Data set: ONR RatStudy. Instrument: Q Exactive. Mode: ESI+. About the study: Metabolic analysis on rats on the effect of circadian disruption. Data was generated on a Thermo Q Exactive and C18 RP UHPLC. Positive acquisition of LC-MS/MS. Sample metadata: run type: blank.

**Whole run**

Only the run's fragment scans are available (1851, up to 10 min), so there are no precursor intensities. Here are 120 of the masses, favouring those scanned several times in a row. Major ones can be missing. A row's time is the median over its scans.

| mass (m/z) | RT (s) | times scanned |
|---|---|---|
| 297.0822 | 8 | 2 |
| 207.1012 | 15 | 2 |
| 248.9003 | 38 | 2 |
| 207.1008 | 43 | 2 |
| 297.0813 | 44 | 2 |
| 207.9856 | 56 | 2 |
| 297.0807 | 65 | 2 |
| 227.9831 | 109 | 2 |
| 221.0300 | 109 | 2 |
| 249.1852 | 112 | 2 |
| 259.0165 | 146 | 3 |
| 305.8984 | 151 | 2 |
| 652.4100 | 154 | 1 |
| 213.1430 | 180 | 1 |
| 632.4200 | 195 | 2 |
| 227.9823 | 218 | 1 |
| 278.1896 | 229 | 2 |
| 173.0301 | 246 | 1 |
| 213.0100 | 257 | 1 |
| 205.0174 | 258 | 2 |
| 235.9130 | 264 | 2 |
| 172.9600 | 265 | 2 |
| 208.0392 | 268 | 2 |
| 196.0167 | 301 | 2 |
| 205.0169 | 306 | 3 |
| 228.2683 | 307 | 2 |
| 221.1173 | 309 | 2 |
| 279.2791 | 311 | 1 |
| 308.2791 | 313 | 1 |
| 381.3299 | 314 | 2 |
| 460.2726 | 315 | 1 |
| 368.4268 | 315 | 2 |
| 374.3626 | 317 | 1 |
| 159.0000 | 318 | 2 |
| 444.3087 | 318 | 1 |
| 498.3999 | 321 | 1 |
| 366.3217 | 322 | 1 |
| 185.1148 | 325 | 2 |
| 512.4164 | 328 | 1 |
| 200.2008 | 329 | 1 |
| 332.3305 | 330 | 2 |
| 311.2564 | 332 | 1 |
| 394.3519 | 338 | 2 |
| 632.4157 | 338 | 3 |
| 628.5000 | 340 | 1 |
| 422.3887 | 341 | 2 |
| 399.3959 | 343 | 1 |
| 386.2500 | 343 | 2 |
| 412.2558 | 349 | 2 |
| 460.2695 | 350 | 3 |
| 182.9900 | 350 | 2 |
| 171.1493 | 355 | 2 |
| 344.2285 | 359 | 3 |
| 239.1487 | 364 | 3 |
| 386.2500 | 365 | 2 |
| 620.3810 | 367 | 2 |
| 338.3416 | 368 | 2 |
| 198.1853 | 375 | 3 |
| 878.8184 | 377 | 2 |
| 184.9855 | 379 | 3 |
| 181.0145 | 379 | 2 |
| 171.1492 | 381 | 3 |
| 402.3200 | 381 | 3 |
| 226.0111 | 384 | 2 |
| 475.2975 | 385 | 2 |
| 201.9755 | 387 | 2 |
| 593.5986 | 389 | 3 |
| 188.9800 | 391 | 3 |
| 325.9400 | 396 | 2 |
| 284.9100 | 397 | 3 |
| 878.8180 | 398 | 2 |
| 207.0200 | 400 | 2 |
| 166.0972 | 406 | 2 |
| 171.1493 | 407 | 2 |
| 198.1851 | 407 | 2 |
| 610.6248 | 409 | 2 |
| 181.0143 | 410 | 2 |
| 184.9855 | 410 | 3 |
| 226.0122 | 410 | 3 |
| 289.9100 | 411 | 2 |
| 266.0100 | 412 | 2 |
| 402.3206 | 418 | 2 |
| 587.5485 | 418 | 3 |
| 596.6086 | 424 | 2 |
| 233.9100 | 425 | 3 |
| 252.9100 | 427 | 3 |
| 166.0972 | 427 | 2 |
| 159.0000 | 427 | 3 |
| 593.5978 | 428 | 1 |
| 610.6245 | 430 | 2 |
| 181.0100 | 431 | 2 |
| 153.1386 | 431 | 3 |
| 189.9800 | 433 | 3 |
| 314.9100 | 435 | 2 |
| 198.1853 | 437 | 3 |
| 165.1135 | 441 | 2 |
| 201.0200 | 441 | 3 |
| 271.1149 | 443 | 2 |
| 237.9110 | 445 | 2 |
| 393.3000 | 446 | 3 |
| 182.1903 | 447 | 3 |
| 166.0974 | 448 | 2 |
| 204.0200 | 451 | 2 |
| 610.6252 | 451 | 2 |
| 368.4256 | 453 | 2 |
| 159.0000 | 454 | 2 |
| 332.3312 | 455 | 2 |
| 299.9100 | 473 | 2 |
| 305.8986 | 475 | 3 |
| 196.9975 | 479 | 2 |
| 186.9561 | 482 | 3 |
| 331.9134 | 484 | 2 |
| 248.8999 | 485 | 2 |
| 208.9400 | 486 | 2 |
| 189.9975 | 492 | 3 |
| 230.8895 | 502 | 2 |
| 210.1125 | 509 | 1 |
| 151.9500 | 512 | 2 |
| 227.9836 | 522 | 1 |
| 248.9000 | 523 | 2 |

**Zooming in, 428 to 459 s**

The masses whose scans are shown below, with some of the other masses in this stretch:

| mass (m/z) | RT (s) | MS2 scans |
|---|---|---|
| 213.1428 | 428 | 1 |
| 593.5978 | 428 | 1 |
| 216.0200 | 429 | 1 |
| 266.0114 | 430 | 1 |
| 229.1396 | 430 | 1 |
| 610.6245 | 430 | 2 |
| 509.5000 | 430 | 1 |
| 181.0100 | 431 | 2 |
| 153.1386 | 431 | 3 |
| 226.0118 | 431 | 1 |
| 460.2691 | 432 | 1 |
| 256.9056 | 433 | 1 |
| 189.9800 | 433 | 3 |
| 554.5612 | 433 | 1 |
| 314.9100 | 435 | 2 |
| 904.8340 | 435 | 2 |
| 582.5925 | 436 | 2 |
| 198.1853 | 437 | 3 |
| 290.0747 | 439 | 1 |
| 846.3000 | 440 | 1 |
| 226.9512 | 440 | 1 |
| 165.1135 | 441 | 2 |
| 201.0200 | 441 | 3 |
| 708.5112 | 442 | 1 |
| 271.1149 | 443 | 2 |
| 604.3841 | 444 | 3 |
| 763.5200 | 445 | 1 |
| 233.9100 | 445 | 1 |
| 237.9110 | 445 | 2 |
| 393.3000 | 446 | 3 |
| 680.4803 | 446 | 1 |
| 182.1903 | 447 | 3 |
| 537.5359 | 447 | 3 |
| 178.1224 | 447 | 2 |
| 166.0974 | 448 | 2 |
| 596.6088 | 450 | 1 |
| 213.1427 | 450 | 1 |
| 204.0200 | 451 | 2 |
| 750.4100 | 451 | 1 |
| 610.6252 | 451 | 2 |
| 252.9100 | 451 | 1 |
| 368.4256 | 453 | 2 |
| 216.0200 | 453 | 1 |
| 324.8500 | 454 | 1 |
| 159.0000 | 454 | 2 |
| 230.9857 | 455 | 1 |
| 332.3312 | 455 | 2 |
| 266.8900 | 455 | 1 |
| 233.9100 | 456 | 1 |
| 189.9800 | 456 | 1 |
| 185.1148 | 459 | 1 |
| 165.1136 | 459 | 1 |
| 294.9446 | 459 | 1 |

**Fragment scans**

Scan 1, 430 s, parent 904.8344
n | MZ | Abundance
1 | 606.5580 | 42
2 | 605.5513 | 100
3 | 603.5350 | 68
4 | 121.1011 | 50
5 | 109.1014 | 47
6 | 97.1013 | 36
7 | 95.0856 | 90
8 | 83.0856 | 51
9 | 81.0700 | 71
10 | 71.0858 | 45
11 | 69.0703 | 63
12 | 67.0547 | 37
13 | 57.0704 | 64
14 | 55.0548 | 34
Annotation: Assigned product ions: 605.5513 C39H73O4+, 603.5350 C39H71O4+, 95.0856 C7H11+, 81.0700 C6H9+. Lipid: TG 54:2 (C57H106O6, [M+NH4]+). Sum composition; the individual chains are not resolved.

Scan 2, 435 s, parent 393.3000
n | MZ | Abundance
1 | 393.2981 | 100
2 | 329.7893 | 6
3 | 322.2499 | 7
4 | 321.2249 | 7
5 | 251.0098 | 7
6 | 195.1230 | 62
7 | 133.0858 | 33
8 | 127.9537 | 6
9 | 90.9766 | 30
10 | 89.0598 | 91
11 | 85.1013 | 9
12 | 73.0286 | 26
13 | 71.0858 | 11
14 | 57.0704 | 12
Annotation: Best ion formula, uncertain: C22H42NaO4+. (p = 0.51)

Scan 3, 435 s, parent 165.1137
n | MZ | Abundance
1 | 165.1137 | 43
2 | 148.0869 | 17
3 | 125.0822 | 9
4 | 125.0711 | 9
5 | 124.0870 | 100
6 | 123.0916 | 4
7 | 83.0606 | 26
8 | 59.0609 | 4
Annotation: Peaks explained: 148.0869 C8H10N3+, 125.0822 C5H9N4+, 124.0870 C6H10N3+, 83.0606 C4H7N2+. Composition C8H13N4+; not identified further. (p = 1.00)

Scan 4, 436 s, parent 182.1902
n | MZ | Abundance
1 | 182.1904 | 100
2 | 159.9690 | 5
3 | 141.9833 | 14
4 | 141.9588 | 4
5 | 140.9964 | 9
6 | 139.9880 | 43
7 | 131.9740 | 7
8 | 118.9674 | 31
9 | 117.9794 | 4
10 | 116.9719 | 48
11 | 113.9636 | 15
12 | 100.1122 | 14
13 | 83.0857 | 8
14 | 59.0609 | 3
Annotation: Assigned product ions: 100.1122 C6H14N+, 83.0857 C6H11+. Composition C12H24N+; not identified further. Some main peaks are unassigned, so the spectrum may be mixed.

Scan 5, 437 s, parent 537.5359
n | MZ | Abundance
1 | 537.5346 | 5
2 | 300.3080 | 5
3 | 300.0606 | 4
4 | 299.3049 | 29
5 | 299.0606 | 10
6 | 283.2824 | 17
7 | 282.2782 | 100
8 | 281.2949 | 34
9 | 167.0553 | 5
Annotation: Fragments: 282.2782 C18H36NO+, 281.2949 C18H37N2+. Likely N-[2-(hexadecanoylamino)ethyl]hexadecanamide, CCCCCCCCCCCCCCCC(=O)NCCNC(=O)CCCCCCCCCCCCCCC or a close isomer (C34H68N2O2, [M+H]+). (p = 0.72)

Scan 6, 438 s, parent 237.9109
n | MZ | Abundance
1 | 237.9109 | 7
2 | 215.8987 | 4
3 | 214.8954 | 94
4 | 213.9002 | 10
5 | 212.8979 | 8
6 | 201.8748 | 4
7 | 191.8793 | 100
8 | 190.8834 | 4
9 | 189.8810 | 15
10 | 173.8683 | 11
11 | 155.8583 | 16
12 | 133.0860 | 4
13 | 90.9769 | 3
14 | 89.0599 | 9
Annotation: Reads as inorganic or metal-containing ion. (p = 0.80)

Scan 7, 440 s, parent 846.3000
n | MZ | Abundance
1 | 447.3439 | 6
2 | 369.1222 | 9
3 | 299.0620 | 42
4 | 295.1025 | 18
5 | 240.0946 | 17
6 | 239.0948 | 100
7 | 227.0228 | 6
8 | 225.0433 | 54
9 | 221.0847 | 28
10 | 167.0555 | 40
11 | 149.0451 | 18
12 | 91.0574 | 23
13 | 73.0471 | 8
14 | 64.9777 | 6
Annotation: Reads as siloxane background ion. (p = 0.95)

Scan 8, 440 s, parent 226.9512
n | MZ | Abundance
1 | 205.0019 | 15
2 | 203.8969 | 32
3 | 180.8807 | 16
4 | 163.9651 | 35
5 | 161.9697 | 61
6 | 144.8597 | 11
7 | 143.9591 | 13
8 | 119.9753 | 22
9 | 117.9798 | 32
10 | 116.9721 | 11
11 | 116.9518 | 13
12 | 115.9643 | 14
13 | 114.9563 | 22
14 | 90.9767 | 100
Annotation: Reads as salt cluster ion. (p = 0.80)

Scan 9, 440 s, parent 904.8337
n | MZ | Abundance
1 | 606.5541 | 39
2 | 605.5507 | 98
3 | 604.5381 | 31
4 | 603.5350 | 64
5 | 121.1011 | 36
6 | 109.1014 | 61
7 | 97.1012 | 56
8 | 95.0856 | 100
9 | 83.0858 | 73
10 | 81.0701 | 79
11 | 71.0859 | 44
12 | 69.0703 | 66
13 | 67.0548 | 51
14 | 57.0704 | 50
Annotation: Peaks explained: 605.5507 C39H73O4+, 95.0856 C7H11+, 81.0701 C6H9+. Level 3: TG 54:2 | C57H106O6 | [M+NH4]+.

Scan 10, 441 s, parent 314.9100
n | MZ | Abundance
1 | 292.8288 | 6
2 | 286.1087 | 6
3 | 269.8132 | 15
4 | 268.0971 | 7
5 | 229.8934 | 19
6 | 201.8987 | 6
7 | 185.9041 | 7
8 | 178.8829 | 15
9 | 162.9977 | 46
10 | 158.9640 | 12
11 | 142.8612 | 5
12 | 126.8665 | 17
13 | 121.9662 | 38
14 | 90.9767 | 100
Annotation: Reads as inorganic or metal-containing ion. (p = 0.80)

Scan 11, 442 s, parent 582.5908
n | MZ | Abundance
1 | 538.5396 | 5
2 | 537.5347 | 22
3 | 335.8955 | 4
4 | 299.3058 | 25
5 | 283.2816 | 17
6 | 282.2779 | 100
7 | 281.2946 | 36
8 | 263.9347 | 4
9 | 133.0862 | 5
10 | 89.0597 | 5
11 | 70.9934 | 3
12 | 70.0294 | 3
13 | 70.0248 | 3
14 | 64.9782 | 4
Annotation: Losses from the precursor: C2H7N to 537.5347. Assigned ions: 299.3058 C18H39N2O+, 282.2779 C18H36NO+, 281.2946 C18H37N2+. Best ion formula, uncertain: C36H76N3O2+. (p = 0.58).
Candidates for C36H72N2O2 [M+NH4]+, with the chance of each:
  N-[2-(hexadecanoylamino)ethyl]octadecanamide, CCCCCCCCCCCCCCCCCC(=O)NCCNC(=O)CCCCCCCCCCCCCCC: 0.16
  other: 0.84

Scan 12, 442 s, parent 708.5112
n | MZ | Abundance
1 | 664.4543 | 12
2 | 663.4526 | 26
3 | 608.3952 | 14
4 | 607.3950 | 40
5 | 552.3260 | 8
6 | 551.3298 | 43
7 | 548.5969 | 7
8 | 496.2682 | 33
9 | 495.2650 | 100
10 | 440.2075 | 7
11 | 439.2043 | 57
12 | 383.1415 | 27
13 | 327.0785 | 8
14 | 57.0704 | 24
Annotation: Losses from the precursor: C2H7N to 663.4526. Fragments with one fitting formula: 57.0704 C4H9+.

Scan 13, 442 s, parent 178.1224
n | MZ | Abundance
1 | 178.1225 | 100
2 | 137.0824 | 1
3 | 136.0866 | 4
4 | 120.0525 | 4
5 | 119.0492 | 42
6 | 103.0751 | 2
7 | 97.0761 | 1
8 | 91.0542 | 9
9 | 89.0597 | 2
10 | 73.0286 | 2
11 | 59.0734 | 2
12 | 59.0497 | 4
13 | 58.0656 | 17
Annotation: Fragment formulas: 119.0492 C8H7O+, 58.0656 C3H8N+. Composition C11H16NO+; not identified further. (p = 1.00).
Candidates for C11H16NO [M]+, with the chance of each:
  (3-formylphenyl)methyl-trimethylazanium, C[N+](C)(C)Cc1cccc(C=O)c1: 0.18
  (2-formylphenyl)methyl-trimethylazanium, C[N+](C)(C)Cc1ccccc1C=O: 0.18
  trimethyl(phenacyl)azanium, C[N+](C)(C)CC(=O)c1ccccc1: 0.16
  (4-formylphenyl)methyl-trimethylazanium, C[N+](C)(C)Cc1ccc(C=O)cc1: 0.04
  other: 0.44

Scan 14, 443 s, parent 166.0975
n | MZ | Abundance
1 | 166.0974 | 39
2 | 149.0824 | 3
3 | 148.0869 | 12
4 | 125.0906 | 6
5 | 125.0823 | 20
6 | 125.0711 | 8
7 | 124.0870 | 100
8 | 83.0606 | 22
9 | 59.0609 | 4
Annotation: Likely formula C8H11N3O ([M+H]+, ion C8H12N3O+). (p = 0.89).
Candidates for C8H11N3O [M+H]+, with the chance of each:
  N-(2,5-dimethylpyrimidin-4-yl)acetamide, CC(=O)Nc1nc(C)ncc1C (in silico): 0.09
  CC(=O)Nc1cnc(C)nc1C (in silico): 0.04
  CC(=O)Nc1nc(C)cnc1C (in silico): 0.04
  other: 0.83

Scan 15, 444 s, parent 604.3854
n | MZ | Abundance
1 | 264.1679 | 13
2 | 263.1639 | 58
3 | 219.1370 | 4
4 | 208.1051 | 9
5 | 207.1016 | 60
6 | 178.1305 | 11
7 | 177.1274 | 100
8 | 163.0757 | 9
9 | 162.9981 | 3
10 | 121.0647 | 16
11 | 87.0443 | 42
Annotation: Fragments: 263.1639 C16H23O3+, 207.1016 C12H15O3+, 177.1274 C12H17O+, 87.0443 C4H7O2+. Likely Cc1cc(CCC(=O)OCCOCCOCCOC(=O)CCc2cc(C)c(O)c(C(C)(C)C)c2)cc(C(C)(C)C)c1O (C34H50O8, [M+NH4]+). (p = 0.85). Class: Benzene and substituted derivatives.
Candidates for C34H50O8 [M+NH4]+, with the chance of each:
  Cc1cc(CCC(=O)OCCOCCOCCOC(=O)CCc2cc(C)c(O)c(C(C)(C)C)c2)cc(C(C)(C)C)c1O: 0.85
  other: 0.15

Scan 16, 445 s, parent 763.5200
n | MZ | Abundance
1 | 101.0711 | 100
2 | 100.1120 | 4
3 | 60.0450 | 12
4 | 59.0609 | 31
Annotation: Fragments with one fitting formula: 101.0711 C4H9N2O+, 60.0450 C2H6NO+, 59.0609 C2H7N2+.

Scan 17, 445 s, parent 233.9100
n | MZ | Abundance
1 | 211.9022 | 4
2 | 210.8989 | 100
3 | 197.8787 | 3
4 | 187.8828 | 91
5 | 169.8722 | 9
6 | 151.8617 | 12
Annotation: Reads as inorganic or metal-containing ion. (p = 0.80)

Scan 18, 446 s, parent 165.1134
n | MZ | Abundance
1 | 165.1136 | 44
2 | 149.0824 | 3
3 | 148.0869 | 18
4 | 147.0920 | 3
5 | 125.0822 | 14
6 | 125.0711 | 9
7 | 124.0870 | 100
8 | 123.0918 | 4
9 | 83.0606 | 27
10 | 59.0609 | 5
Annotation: Peaks explained: 148.0869 C8H10N3+, 124.0870 C6H10N3+, 83.0606 C4H7N2+. Composition C8H13N4+; not identified further. (p = 1.00)

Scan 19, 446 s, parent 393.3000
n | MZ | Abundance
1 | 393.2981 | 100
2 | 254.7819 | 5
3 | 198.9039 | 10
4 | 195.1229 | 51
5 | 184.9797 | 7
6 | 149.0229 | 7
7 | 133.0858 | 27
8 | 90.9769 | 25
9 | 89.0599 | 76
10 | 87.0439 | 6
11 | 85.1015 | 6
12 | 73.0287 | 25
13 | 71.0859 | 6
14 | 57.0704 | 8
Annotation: Fragment formulas: 73.0287 C3H5O2+, 57.0704 C4H9+. Best ion formula, uncertain: C22H42NaO4+. (p = 0.51)

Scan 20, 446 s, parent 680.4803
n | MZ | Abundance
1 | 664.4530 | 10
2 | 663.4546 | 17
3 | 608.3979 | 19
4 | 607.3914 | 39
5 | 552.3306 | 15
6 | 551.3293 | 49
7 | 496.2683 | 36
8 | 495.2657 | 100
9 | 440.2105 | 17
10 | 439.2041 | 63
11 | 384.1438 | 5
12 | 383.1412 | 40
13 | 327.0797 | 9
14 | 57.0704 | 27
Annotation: Losses from the precursor: NH3 to 663.4546. Fragment formulas: 607.3914 C38H56O4P+, 551.3293 C34H48O4P+, 495.2657 C30H40O4P+, 439.2041 C26H32O4P+, 383.1412 C22H24O4P+, 57.0704 C4H9+. Likely Tris(2,4-di-tert-butylphenyl)phosphate, CC(C)(C)c1ccc(OP(=O)(Oc2ccc(C(C)(C)C)cc2C(C)(C)C)Oc2ccc(C(C)(C)C)cc2C(C)(C)C)c(C(C)(C)C)c1 (C42H63O4P, [M+NH4]+). (p = 0.86). Class: Organic phosphoric acids and derivatives.
Candidates for C42H63O4P [M+NH4]+, with the chance of each:
  Tris(2,4-di-tert-butylphenyl)phosphate, CC(C)(C)c1ccc(OP(=O)(Oc2ccc(C(C)(C)C)cc2C(C)(C)C)Oc2ccc(C(C)(C)C)cc2C(C)(C)C)c(C(C)(C)C)c1: 0.86
  other: 0.14

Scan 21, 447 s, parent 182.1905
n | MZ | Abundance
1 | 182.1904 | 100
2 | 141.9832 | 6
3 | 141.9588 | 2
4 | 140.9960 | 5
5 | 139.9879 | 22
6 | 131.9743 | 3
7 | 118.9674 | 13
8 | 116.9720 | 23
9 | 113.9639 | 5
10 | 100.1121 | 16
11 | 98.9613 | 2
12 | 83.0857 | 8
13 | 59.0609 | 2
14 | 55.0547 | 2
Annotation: Assigned product ions: 100.1121 C6H14N+, 83.0857 C6H11+, 55.0547 C4H7+. Composition C12H24N+; not identified further.

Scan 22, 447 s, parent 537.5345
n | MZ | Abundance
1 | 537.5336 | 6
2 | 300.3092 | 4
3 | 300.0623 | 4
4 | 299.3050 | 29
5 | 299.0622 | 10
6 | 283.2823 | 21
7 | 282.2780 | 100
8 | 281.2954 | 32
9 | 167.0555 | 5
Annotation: Tentatively N-[2-(hexadecanoylamino)ethyl]hexadecanamide, CCCCCCCCCCCCCCCC(=O)NCCNC(=O)CCCCCCCCCCCCCCC or a related isomer (C34H68N2O2, [M+H]+). (p = 0.60) Class: Fatty Acyls. This scan alone may not settle the call.

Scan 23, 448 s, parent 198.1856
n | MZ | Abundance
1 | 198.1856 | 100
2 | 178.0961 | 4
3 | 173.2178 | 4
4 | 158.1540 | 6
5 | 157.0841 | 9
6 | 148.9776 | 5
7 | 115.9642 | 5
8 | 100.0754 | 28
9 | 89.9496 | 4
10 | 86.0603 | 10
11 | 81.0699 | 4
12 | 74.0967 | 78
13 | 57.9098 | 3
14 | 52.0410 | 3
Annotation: Peaks explained: 100.0754 C5H10NO+, 86.0603 C4H8NO+, 74.0967 C4H12N+. Likely formula C12H23NO ([M+H]+, ion C12H24NO+). (p = 0.73)

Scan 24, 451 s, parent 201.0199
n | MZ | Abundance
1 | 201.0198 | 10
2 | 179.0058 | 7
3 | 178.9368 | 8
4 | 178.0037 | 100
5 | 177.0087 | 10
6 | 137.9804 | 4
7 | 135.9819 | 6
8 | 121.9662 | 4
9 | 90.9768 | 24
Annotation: Probably not a sample metabolite as such: iron adduct ion, FeC7H13O3+. This scan alone may not settle the call. (p = 0.93)

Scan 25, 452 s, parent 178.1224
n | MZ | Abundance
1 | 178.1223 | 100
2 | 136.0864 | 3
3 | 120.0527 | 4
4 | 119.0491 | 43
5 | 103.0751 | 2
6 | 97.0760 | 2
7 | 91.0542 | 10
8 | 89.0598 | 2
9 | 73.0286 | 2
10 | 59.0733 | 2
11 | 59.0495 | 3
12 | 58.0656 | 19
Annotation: Assigned ions: 119.0491 C8H7O+, 58.0656 C3H8N+. Composition C11H16NO+; not identified further. (p = 1.00).
Candidates for C11H16NO [M]+, with the chance of each:
  (3-formylphenyl)methyl-trimethylazanium, C[N+](C)(C)Cc1cccc(C=O)c1: 0.18
  (2-formylphenyl)methyl-trimethylazanium, C[N+](C)(C)Cc1ccccc1C=O: 0.18
  trimethyl(phenacyl)azanium, C[N+](C)(C)CC(=O)c1ccccc1: 0.16
  (4-formylphenyl)methyl-trimethylazanium, C[N+](C)(C)Cc1ccc(C=O)cc1: 0.04
  other: 0.44

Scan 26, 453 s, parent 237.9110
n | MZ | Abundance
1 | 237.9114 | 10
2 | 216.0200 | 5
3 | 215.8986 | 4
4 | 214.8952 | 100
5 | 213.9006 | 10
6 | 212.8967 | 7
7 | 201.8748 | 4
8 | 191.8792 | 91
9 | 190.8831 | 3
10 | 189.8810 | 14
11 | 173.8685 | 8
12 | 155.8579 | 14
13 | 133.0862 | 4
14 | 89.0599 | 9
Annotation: Reads as inorganic or metal-containing ion. (p = 0.80)

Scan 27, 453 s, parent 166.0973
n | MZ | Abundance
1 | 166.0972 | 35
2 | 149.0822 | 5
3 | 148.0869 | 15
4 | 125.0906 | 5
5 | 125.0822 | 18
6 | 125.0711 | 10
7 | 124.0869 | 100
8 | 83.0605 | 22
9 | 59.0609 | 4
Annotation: Peaks explained: 148.0869 C8H10N3+, 125.0711 C6H9N2O+, 124.0869 C6H10N3+, 83.0605 C4H7N2+. Likely formula C8H11N3O ([M+H]+, ion C8H12N3O+). (p = 0.89).
Candidates for C8H11N3O [M+H]+, with the chance of each:
  N-(2,5-dimethylpyrimidin-4-yl)acetamide, CC(=O)Nc1nc(C)ncc1C (in silico): 0.09
  CC(=O)Nc1cnc(C)nc1C (in silico): 0.04
  CC(=O)Nc1nc(C)cnc1C (in silico): 0.04
  other: 0.83

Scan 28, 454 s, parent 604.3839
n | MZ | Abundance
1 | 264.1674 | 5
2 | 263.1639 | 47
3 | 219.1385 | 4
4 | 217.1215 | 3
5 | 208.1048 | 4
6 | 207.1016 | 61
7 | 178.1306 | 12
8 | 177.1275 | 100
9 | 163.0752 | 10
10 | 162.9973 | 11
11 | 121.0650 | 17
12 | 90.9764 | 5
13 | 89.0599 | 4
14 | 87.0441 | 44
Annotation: Assigned ions: 207.1016 C12H15O3+, 177.1275 C12H17O+. Likely Cc1cc(CCC(=O)OCCOCCOCCOC(=O)CCc2cc(C)c(O)c(C(C)(C)C)c2)cc(C(C)(C)C)c1O (C34H50O8, [M+NH4]+). (p = 0.85).
Candidates for C34H50O8 [M+NH4]+, with the chance of each:
  Cc1cc(CCC(=O)OCCOCCOCCOC(=O)CCc2cc(C)c(O)c(C(C)(C)C)c2)cc(C(C)(C)C)c1O: 0.85
  other: 0.15

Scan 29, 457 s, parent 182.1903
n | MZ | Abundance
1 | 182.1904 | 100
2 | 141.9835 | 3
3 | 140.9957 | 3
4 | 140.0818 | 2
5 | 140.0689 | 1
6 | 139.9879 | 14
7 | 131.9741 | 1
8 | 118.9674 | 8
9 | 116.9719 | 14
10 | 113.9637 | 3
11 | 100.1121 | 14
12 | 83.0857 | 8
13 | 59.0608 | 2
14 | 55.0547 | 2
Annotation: Composition C12H24N+; not identified further.

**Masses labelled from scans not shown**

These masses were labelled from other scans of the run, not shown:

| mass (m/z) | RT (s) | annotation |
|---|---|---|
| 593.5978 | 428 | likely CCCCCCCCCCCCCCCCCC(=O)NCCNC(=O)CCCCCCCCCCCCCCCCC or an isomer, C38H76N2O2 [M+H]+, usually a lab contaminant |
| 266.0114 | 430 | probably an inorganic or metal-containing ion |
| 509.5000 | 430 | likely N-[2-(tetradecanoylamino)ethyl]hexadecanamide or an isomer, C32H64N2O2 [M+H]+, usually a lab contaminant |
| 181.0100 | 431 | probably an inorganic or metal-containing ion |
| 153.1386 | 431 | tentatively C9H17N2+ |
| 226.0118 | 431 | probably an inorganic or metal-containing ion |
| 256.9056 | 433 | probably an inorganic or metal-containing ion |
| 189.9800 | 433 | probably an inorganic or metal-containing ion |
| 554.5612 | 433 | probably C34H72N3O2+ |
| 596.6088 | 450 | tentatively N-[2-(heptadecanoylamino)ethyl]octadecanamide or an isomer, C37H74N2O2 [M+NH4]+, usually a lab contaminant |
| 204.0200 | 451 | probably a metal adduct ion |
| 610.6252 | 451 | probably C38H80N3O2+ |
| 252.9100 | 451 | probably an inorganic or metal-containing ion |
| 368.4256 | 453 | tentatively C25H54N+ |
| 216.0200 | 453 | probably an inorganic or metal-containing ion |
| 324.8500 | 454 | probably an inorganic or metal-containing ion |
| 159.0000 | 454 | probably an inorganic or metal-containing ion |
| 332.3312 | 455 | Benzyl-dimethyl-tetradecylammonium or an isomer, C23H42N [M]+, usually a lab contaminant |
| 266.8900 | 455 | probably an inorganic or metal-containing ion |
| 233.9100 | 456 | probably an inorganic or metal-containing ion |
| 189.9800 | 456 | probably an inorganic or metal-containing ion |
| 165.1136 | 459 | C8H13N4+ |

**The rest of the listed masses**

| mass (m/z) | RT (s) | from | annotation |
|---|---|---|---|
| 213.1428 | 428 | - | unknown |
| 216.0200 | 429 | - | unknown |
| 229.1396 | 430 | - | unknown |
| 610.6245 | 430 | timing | probably [M+NH4]+ of the molecule that gives 593.5978 (C38H76N2O2), usually a lab contaminant |
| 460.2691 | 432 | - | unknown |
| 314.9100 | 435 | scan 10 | probably an inorganic or metal-containing ion |
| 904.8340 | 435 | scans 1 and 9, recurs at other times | TG 54:2, C57H106O6 [M+NH4]+ (perhaps background, or a peak's tail) |
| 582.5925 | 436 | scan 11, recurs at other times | tentatively C36H76N3O2+ (perhaps background, or a peak's tail) |
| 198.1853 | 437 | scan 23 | probably C12H23NO [M+H]+ |
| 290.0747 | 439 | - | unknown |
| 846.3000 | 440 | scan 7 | probably a siloxane background ion |
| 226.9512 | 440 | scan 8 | probably a salt cluster ion |
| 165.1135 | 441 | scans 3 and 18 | C8H13N4+ |
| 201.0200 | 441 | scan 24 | probably an iron adduct ion |
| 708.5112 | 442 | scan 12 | unknown |
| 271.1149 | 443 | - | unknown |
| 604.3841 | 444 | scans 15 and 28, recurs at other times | likely Cc1cc(CCC(=O)OCCOCCOCCOC(=O)CCc2cc(C)c(O)c(C(C)(C)C)c2)cc(C(C)(C)C)c1O, C34H50O8 [M+NH4]+, usually a lab contaminant (perhaps background, or a peak's tail) |
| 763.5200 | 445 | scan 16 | unknown |
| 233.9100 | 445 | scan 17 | probably an inorganic or metal-containing ion |
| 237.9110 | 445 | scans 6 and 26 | probably an inorganic or metal-containing ion |
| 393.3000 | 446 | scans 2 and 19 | tentatively C22H42NaO4+ |
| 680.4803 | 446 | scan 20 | likely Tris(2,4-di-tert-butylphenyl)phosphate, C42H63O4P [M+NH4]+, usually a lab contaminant |
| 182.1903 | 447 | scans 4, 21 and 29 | probably C12H24N+ (the spectrum may be mixed) |
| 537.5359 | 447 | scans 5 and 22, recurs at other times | likely N-[2-(hexadecanoylamino)ethyl]hexadecanamide or an isomer, C34H68N2O2 [M+H]+, usually a lab contaminant (perhaps background, or a peak's tail) |
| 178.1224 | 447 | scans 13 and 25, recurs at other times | C11H16NO+ (perhaps background, or a peak's tail) |
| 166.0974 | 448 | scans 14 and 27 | probably C8H11N3O [M+H]+ |
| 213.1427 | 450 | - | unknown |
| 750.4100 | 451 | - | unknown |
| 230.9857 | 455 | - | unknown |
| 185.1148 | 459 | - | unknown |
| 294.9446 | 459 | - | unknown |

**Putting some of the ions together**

- At 428 s, 2 masses probably come from one molecule, likely CCCCCCCCCCCCCCCCCC(=O)NCCNC(=O)CCCCCCCCCCCCCCCCC or an isomer (C38H76N2O2), usually a lab contaminant: 593.5978 [M+H]+ and 610.6245 [M+NH4]+.